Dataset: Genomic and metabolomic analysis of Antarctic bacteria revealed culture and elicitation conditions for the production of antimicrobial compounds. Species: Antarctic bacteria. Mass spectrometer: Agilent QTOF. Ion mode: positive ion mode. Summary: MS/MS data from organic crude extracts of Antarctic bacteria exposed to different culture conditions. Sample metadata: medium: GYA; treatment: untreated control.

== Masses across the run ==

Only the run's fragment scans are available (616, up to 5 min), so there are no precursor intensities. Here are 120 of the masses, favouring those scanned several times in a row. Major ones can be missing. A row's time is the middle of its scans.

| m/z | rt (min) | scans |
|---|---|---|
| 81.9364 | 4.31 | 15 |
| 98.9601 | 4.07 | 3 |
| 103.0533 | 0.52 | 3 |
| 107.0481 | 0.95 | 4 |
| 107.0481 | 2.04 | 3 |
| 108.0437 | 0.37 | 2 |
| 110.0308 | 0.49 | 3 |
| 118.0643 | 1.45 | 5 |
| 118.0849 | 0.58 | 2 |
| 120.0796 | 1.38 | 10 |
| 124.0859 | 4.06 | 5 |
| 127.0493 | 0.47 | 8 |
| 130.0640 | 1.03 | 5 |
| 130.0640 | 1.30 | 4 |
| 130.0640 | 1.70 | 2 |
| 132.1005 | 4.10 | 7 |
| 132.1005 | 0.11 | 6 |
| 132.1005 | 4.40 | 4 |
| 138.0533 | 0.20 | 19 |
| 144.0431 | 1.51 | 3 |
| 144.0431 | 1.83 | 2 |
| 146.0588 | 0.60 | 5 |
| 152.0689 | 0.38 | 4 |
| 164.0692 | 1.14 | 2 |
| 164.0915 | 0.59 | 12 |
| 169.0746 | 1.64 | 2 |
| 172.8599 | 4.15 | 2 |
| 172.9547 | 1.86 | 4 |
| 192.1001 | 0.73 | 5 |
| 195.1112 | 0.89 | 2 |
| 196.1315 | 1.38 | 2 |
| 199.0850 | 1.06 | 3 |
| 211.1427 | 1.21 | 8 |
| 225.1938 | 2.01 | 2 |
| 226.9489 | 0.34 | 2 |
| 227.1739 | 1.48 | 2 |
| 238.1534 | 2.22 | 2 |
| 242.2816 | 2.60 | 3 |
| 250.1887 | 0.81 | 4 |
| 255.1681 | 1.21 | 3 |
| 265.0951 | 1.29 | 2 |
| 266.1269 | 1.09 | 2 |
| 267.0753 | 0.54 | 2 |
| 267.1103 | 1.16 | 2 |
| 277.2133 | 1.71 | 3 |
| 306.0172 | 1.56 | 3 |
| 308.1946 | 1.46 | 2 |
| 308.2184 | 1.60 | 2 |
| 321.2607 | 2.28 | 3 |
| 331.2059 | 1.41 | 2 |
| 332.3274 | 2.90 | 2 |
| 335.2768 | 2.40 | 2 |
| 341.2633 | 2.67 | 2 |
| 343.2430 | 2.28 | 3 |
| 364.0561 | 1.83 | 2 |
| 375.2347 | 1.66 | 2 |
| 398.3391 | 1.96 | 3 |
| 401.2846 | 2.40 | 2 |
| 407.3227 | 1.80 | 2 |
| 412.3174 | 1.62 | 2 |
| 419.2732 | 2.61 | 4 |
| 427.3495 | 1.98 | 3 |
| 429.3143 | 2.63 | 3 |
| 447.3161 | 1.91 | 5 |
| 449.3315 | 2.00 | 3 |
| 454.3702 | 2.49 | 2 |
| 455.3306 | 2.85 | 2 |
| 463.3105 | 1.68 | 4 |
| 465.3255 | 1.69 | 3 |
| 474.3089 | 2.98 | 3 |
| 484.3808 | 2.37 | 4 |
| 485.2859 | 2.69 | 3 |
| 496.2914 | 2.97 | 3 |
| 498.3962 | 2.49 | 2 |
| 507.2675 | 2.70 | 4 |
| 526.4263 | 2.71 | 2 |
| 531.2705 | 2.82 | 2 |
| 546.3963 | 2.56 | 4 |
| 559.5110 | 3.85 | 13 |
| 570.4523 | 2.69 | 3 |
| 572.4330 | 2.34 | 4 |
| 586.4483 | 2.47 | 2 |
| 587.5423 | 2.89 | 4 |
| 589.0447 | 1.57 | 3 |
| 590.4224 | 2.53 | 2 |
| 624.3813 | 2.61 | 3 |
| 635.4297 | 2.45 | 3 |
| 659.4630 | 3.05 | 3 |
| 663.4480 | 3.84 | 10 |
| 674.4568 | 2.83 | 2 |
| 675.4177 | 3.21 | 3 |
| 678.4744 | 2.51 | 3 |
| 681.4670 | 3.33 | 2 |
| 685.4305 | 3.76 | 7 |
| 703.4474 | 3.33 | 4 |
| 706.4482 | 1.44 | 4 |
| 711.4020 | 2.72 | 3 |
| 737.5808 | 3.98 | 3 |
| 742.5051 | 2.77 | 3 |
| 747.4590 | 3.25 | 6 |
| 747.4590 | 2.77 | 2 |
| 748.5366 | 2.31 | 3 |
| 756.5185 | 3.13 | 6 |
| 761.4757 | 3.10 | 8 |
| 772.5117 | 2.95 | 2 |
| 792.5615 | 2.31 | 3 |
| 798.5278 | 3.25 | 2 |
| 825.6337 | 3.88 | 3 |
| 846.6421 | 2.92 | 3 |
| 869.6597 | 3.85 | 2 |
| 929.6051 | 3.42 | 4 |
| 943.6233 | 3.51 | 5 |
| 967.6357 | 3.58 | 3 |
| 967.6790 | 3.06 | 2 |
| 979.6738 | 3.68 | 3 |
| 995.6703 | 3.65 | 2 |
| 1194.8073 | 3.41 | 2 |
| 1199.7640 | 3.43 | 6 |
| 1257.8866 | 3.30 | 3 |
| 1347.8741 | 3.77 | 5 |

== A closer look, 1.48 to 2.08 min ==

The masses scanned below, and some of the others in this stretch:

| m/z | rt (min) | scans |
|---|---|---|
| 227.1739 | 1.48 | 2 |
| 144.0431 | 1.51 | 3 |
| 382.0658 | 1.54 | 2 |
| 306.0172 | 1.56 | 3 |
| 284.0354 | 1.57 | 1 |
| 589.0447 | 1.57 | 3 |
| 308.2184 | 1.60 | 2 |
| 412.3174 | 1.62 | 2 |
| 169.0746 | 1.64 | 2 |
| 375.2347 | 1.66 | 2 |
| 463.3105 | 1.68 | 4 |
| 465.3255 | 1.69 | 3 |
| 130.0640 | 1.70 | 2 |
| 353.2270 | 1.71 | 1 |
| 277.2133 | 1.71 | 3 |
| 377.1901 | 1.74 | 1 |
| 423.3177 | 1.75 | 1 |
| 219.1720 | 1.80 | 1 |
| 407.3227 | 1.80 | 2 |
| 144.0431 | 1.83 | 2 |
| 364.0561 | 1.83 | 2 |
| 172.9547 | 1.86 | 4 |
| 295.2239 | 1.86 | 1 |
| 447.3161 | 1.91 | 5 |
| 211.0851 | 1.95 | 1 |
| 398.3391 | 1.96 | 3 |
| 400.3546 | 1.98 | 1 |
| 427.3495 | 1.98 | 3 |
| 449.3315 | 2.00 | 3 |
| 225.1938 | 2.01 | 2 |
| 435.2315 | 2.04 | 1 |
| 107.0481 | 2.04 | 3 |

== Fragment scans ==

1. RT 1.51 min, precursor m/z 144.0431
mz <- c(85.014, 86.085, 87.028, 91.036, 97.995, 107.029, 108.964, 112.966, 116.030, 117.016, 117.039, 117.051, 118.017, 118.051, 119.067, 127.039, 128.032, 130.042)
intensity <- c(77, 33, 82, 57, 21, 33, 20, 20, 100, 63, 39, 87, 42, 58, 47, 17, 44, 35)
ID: The ion is C9H6NO+. A better scan would help confirm this.

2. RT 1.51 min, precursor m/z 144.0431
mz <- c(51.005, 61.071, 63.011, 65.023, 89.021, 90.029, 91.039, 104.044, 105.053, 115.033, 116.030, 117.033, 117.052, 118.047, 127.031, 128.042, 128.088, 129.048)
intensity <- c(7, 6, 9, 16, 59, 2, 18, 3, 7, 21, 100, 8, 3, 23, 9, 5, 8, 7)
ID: Best ion formula, uncertain: C9H6NO+. A better scan would help confirm this. Some main peaks are unassigned, so the spectrum may be mixed.

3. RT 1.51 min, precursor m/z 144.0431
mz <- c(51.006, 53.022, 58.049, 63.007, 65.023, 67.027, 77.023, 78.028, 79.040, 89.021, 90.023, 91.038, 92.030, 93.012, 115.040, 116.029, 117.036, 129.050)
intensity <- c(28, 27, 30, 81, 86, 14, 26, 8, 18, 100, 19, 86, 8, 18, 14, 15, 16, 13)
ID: Best ion formula, uncertain: C9H6NO+. A better scan would help confirm this. Some main peaks are unassigned, so the spectrum may be mixed.

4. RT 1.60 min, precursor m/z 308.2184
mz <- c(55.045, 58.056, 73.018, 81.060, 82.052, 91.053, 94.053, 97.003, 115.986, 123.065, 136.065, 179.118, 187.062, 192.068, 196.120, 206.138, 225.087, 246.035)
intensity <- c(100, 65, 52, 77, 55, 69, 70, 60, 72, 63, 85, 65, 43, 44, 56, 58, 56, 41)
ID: Best ion formula, uncertain: C18H30NO3+. A better scan would help confirm this. Some main peaks are unassigned, so the spectrum may be mixed.

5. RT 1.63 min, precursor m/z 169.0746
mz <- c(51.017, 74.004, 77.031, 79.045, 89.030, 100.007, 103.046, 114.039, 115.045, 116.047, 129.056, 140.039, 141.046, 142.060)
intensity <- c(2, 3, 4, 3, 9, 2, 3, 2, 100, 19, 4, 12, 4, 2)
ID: The ion is C11H9N2+.

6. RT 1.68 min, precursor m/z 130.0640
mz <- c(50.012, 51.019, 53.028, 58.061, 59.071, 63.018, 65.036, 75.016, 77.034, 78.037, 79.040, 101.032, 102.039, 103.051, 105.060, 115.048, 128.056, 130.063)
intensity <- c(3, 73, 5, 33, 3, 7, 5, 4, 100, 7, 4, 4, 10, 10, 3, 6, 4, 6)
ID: The ion is C9H8N+. A better scan would help confirm this. Some main peaks are unassigned, so the spectrum may be mixed.

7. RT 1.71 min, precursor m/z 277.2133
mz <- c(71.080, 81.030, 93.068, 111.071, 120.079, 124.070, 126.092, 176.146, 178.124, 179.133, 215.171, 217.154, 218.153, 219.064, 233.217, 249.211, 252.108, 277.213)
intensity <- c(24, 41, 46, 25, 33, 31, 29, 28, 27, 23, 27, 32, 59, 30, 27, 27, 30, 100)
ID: Not annotated.

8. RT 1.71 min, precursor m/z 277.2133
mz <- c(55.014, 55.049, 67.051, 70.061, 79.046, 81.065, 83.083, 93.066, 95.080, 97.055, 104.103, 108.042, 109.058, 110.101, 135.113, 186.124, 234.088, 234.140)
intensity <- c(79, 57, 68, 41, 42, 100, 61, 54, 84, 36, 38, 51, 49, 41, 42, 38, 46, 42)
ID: Best ion formula, uncertain: C18H29O2+. A better scan would help confirm this. Some main peaks are unassigned, so the spectrum may be mixed.

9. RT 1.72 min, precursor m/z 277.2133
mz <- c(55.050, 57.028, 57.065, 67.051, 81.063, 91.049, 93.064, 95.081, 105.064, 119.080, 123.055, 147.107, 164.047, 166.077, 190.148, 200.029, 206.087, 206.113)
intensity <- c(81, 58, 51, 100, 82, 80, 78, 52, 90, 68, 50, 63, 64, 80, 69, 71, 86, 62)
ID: Low-mass fragments fit 119.080 C4H11N2O2+, 105.064 C3H9N2O2+.

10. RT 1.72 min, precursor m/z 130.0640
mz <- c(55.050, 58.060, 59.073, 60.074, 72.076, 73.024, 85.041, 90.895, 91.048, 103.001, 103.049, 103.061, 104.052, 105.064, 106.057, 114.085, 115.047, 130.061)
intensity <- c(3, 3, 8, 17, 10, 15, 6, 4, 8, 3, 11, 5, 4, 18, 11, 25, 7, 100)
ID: No annotation.

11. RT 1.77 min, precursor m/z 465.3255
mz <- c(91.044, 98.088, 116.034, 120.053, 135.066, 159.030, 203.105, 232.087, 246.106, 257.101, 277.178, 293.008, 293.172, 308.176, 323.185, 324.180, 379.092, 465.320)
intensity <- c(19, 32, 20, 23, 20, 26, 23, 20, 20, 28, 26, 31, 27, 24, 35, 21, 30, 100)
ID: Low-mass fragments fit 116.034 C4H6NO3+.

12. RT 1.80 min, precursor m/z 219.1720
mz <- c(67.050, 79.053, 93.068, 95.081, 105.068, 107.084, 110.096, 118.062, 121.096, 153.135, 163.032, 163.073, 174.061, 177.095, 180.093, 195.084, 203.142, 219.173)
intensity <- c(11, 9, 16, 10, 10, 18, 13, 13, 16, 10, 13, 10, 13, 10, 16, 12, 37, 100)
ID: The ion is C15H23O+. A better scan would help confirm this. Some main peaks are unassigned, so the spectrum may be mixed.

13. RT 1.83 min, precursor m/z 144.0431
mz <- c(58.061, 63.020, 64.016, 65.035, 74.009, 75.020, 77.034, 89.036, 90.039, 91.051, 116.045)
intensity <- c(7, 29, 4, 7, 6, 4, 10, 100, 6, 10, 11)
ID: The ion is C9H6NO+. A better scan would help confirm this. Some main peaks are unassigned, so the spectrum may be mixed.

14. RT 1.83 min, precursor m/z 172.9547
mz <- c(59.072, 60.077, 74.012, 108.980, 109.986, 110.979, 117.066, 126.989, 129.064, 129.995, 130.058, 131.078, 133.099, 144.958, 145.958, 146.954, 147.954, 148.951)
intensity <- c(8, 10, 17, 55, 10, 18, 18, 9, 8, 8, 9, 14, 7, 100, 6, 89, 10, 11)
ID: Likely inorganic or metal-containing ion. Confidence 0.80.

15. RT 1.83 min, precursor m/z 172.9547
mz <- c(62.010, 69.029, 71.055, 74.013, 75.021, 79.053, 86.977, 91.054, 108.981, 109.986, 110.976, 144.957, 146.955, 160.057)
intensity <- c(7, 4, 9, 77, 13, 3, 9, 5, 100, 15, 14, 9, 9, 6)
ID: Best ion formula, uncertain: C7H3Cl2O+. May be an in-source fragment. Some main peaks are unassigned, so the spectrum may be mixed.

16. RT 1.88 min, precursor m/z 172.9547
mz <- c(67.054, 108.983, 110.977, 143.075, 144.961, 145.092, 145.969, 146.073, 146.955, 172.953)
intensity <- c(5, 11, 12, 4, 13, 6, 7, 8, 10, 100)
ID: Likely inorganic or metal-containing ion. Confidence 0.80.

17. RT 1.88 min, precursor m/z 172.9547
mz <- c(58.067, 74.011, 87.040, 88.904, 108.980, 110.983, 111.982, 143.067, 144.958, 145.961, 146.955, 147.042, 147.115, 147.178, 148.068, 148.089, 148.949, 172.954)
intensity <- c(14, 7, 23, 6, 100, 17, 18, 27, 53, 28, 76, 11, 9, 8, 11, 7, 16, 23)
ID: Likely inorganic or metal-containing ion. Confidence 0.80.

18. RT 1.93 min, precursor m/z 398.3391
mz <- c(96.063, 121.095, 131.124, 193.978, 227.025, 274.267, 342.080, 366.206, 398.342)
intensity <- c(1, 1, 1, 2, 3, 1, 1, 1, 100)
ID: The ion is C27H44NO+. A better scan would help confirm this.

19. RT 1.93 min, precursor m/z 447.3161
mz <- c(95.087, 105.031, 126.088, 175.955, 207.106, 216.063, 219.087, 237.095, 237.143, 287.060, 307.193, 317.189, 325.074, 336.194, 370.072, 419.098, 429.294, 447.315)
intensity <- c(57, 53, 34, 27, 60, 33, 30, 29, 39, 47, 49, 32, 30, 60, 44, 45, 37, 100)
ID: Low-mass fragments fit 95.087 C7H11+.

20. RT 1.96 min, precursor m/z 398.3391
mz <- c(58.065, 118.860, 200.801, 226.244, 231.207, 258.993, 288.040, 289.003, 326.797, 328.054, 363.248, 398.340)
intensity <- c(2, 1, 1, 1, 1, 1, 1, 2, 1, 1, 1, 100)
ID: The ion is C27H44NO+. A better scan would help confirm this.

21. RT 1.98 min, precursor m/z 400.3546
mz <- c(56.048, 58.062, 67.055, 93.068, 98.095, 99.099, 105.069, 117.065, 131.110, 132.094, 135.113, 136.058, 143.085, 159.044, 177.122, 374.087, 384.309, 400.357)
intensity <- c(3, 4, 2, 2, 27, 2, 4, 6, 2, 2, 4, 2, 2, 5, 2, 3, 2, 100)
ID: C27H46NO+; most likely C27H45NO as [M+H]+. No structure assigned. Confidence 0.83.
Candidates for C27H45NO [M+H]+, with the chance of each: CC1CCC(C(C)C2CCC3C4CC=C5CC(O)CCC5(C)C4CCC23C)NC1, p=7%; CC(CN)CCC1OC2CC3C4CC=C5CCCCC5(C)C4CCC3(C)C2C1C, p=5%; something else, p=88%
Peak assignments: 400.357 = precursor; 143.085 = C11H11+; 105.069 = C8H9+; 98.095 = C6H12N+; 67.055 = C5H7+; 56.048 = C3H6N+

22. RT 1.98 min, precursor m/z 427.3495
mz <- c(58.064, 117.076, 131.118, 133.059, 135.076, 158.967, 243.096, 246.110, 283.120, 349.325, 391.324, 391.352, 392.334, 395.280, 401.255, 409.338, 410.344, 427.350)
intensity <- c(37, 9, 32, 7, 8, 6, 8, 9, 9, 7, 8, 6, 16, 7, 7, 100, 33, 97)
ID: Neutral losses: H2O to 409.338. Low-mass fragments fit 58.064 C3H8N+.

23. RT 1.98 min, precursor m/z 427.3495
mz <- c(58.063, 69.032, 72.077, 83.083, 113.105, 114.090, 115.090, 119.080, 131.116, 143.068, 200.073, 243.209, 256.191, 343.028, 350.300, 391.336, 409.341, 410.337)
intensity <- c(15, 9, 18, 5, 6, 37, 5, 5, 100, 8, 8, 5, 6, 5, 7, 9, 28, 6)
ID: Best ion formula, uncertain: C24H47N2O4+. Confidence 0.64.
Candidates for C24H46N2O4 [M+H]+, with the chance of each: CC(=O)NCCCCNC(=O)CCCCCCCCCCCCCCCCC(=O)O (in silico), p=21%; something else, p=79%
Peak assignments: 409.341 = C24H45N2O3+ (H2O lost); 256.191 = C14H26NO3+; 131.116 = C6H15N2O+; 119.080 = C4H11N2O2+; 114.090 = C6H12NO+; 69.032 = C4H5O+

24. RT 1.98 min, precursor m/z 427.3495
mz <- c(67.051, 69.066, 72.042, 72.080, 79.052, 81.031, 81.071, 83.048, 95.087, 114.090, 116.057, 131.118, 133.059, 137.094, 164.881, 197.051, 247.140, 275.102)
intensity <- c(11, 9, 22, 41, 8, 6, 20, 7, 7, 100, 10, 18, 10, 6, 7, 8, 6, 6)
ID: Ranked ion formulas (unconfirmed): C24H47N2O4+ 0.12. Low-mass fragments fit 81.071 C6H9+, 72.080 C4H10N+.

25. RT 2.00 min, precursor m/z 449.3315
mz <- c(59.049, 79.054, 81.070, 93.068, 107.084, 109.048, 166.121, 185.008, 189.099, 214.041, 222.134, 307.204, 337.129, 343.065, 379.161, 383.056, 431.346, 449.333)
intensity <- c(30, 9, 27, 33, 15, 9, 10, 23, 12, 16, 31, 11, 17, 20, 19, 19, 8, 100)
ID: Low-mass fragments fit 109.048 C3H9O4+, 81.070 C6H9+, 79.054 C6H7+, 59.049 C3H7O+.

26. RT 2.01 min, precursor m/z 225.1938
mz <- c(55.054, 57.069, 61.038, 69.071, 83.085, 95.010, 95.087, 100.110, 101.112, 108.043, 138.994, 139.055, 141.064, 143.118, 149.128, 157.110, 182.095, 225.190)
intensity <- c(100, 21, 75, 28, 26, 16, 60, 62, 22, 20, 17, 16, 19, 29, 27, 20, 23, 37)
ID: Tentatively Dicyclohexylurea, O=C(NC1CCCCC1)NC1CCCCC1 (C13H24N2O, [M+H]+). Some main peaks are unassigned, so the spectrum may be mixed.

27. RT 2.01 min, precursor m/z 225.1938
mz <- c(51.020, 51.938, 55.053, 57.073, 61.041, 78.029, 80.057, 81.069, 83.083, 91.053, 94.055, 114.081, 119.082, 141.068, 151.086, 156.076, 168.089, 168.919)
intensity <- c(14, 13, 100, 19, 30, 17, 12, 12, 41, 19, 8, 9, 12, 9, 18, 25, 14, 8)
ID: Tentatively Dicyclohexylurea, O=C(NC1CCCCC1)NC1CCCCC1 (C13H24N2O, [M+H]+). Some main peaks are unassigned, so the spectrum may be mixed.

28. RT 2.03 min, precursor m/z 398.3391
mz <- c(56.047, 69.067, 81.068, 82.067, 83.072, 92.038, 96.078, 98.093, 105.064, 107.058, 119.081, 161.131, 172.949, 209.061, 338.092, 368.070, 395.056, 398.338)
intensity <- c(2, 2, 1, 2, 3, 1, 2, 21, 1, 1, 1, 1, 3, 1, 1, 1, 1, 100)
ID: C27H44NO+; most likely C27H43NO as [M+H]+. No structure assigned.

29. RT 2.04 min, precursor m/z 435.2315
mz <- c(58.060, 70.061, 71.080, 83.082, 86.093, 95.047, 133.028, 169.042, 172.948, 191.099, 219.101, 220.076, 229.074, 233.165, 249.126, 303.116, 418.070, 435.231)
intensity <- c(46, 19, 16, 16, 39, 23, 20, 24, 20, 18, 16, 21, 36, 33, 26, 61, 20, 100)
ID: No confident match or formula.

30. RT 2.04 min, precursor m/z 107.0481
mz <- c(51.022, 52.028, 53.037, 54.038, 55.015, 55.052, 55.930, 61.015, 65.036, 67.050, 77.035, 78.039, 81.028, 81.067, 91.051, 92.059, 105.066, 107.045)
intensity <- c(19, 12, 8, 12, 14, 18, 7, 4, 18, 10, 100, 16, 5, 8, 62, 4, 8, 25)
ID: The ion is C7H7O+. A better scan would help confirm this. Some main peaks are unassigned, so the spectrum may be mixed.

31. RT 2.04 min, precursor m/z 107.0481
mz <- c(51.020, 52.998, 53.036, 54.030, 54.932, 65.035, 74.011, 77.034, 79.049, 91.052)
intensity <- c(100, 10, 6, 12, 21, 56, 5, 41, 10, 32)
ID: The ion is C7H7O+. A better scan would help confirm this. Some main peaks are unassigned, so the spectrum may be mixed.

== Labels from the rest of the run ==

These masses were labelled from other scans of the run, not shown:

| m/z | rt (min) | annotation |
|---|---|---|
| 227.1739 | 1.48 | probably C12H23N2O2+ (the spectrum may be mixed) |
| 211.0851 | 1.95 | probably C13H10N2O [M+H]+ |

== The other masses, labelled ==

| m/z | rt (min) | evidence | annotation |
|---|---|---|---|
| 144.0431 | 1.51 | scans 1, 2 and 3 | probably C9H6NO+ |
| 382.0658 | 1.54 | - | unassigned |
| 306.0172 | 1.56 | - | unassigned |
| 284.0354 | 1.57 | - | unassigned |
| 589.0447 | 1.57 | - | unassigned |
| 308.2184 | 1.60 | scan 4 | tentatively C18H30NO3+ (the spectrum may be mixed) |
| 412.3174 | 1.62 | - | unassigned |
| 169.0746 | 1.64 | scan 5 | probably C11H9N2+ |
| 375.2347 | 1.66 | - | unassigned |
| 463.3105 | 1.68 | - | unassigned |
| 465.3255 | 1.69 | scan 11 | unassigned |
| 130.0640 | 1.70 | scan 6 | probably C9H8N+ (the spectrum may be mixed) |
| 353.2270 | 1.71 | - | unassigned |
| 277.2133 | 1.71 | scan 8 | tentatively C18H29O2+ (the spectrum may be mixed) |
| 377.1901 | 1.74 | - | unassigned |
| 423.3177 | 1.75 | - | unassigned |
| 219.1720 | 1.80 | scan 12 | probably C15H23O+ (the spectrum may be mixed) |
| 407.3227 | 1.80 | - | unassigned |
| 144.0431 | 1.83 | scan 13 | probably C9H6NO+ (the spectrum may be mixed) |
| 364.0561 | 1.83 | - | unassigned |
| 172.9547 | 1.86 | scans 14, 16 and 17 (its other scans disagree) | probably an inorganic or metal-containing ion |
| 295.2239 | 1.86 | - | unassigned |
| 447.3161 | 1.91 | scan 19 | unassigned |
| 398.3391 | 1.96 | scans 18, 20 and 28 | probably C27H43NO [M+H]+ |
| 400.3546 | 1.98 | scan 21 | probably C27H45NO [M+H]+ |
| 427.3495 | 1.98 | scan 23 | tentatively C24H47N2O4+ |
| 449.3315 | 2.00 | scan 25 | unassigned |
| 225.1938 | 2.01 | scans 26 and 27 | tentatively Dicyclohexylurea, C13H24N2O [M+H]+ (the spectrum may be mixed), usually a lab contaminant |
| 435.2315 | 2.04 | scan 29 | unassigned |
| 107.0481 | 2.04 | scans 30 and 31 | probably C7H7O+ (the spectrum may be mixed) |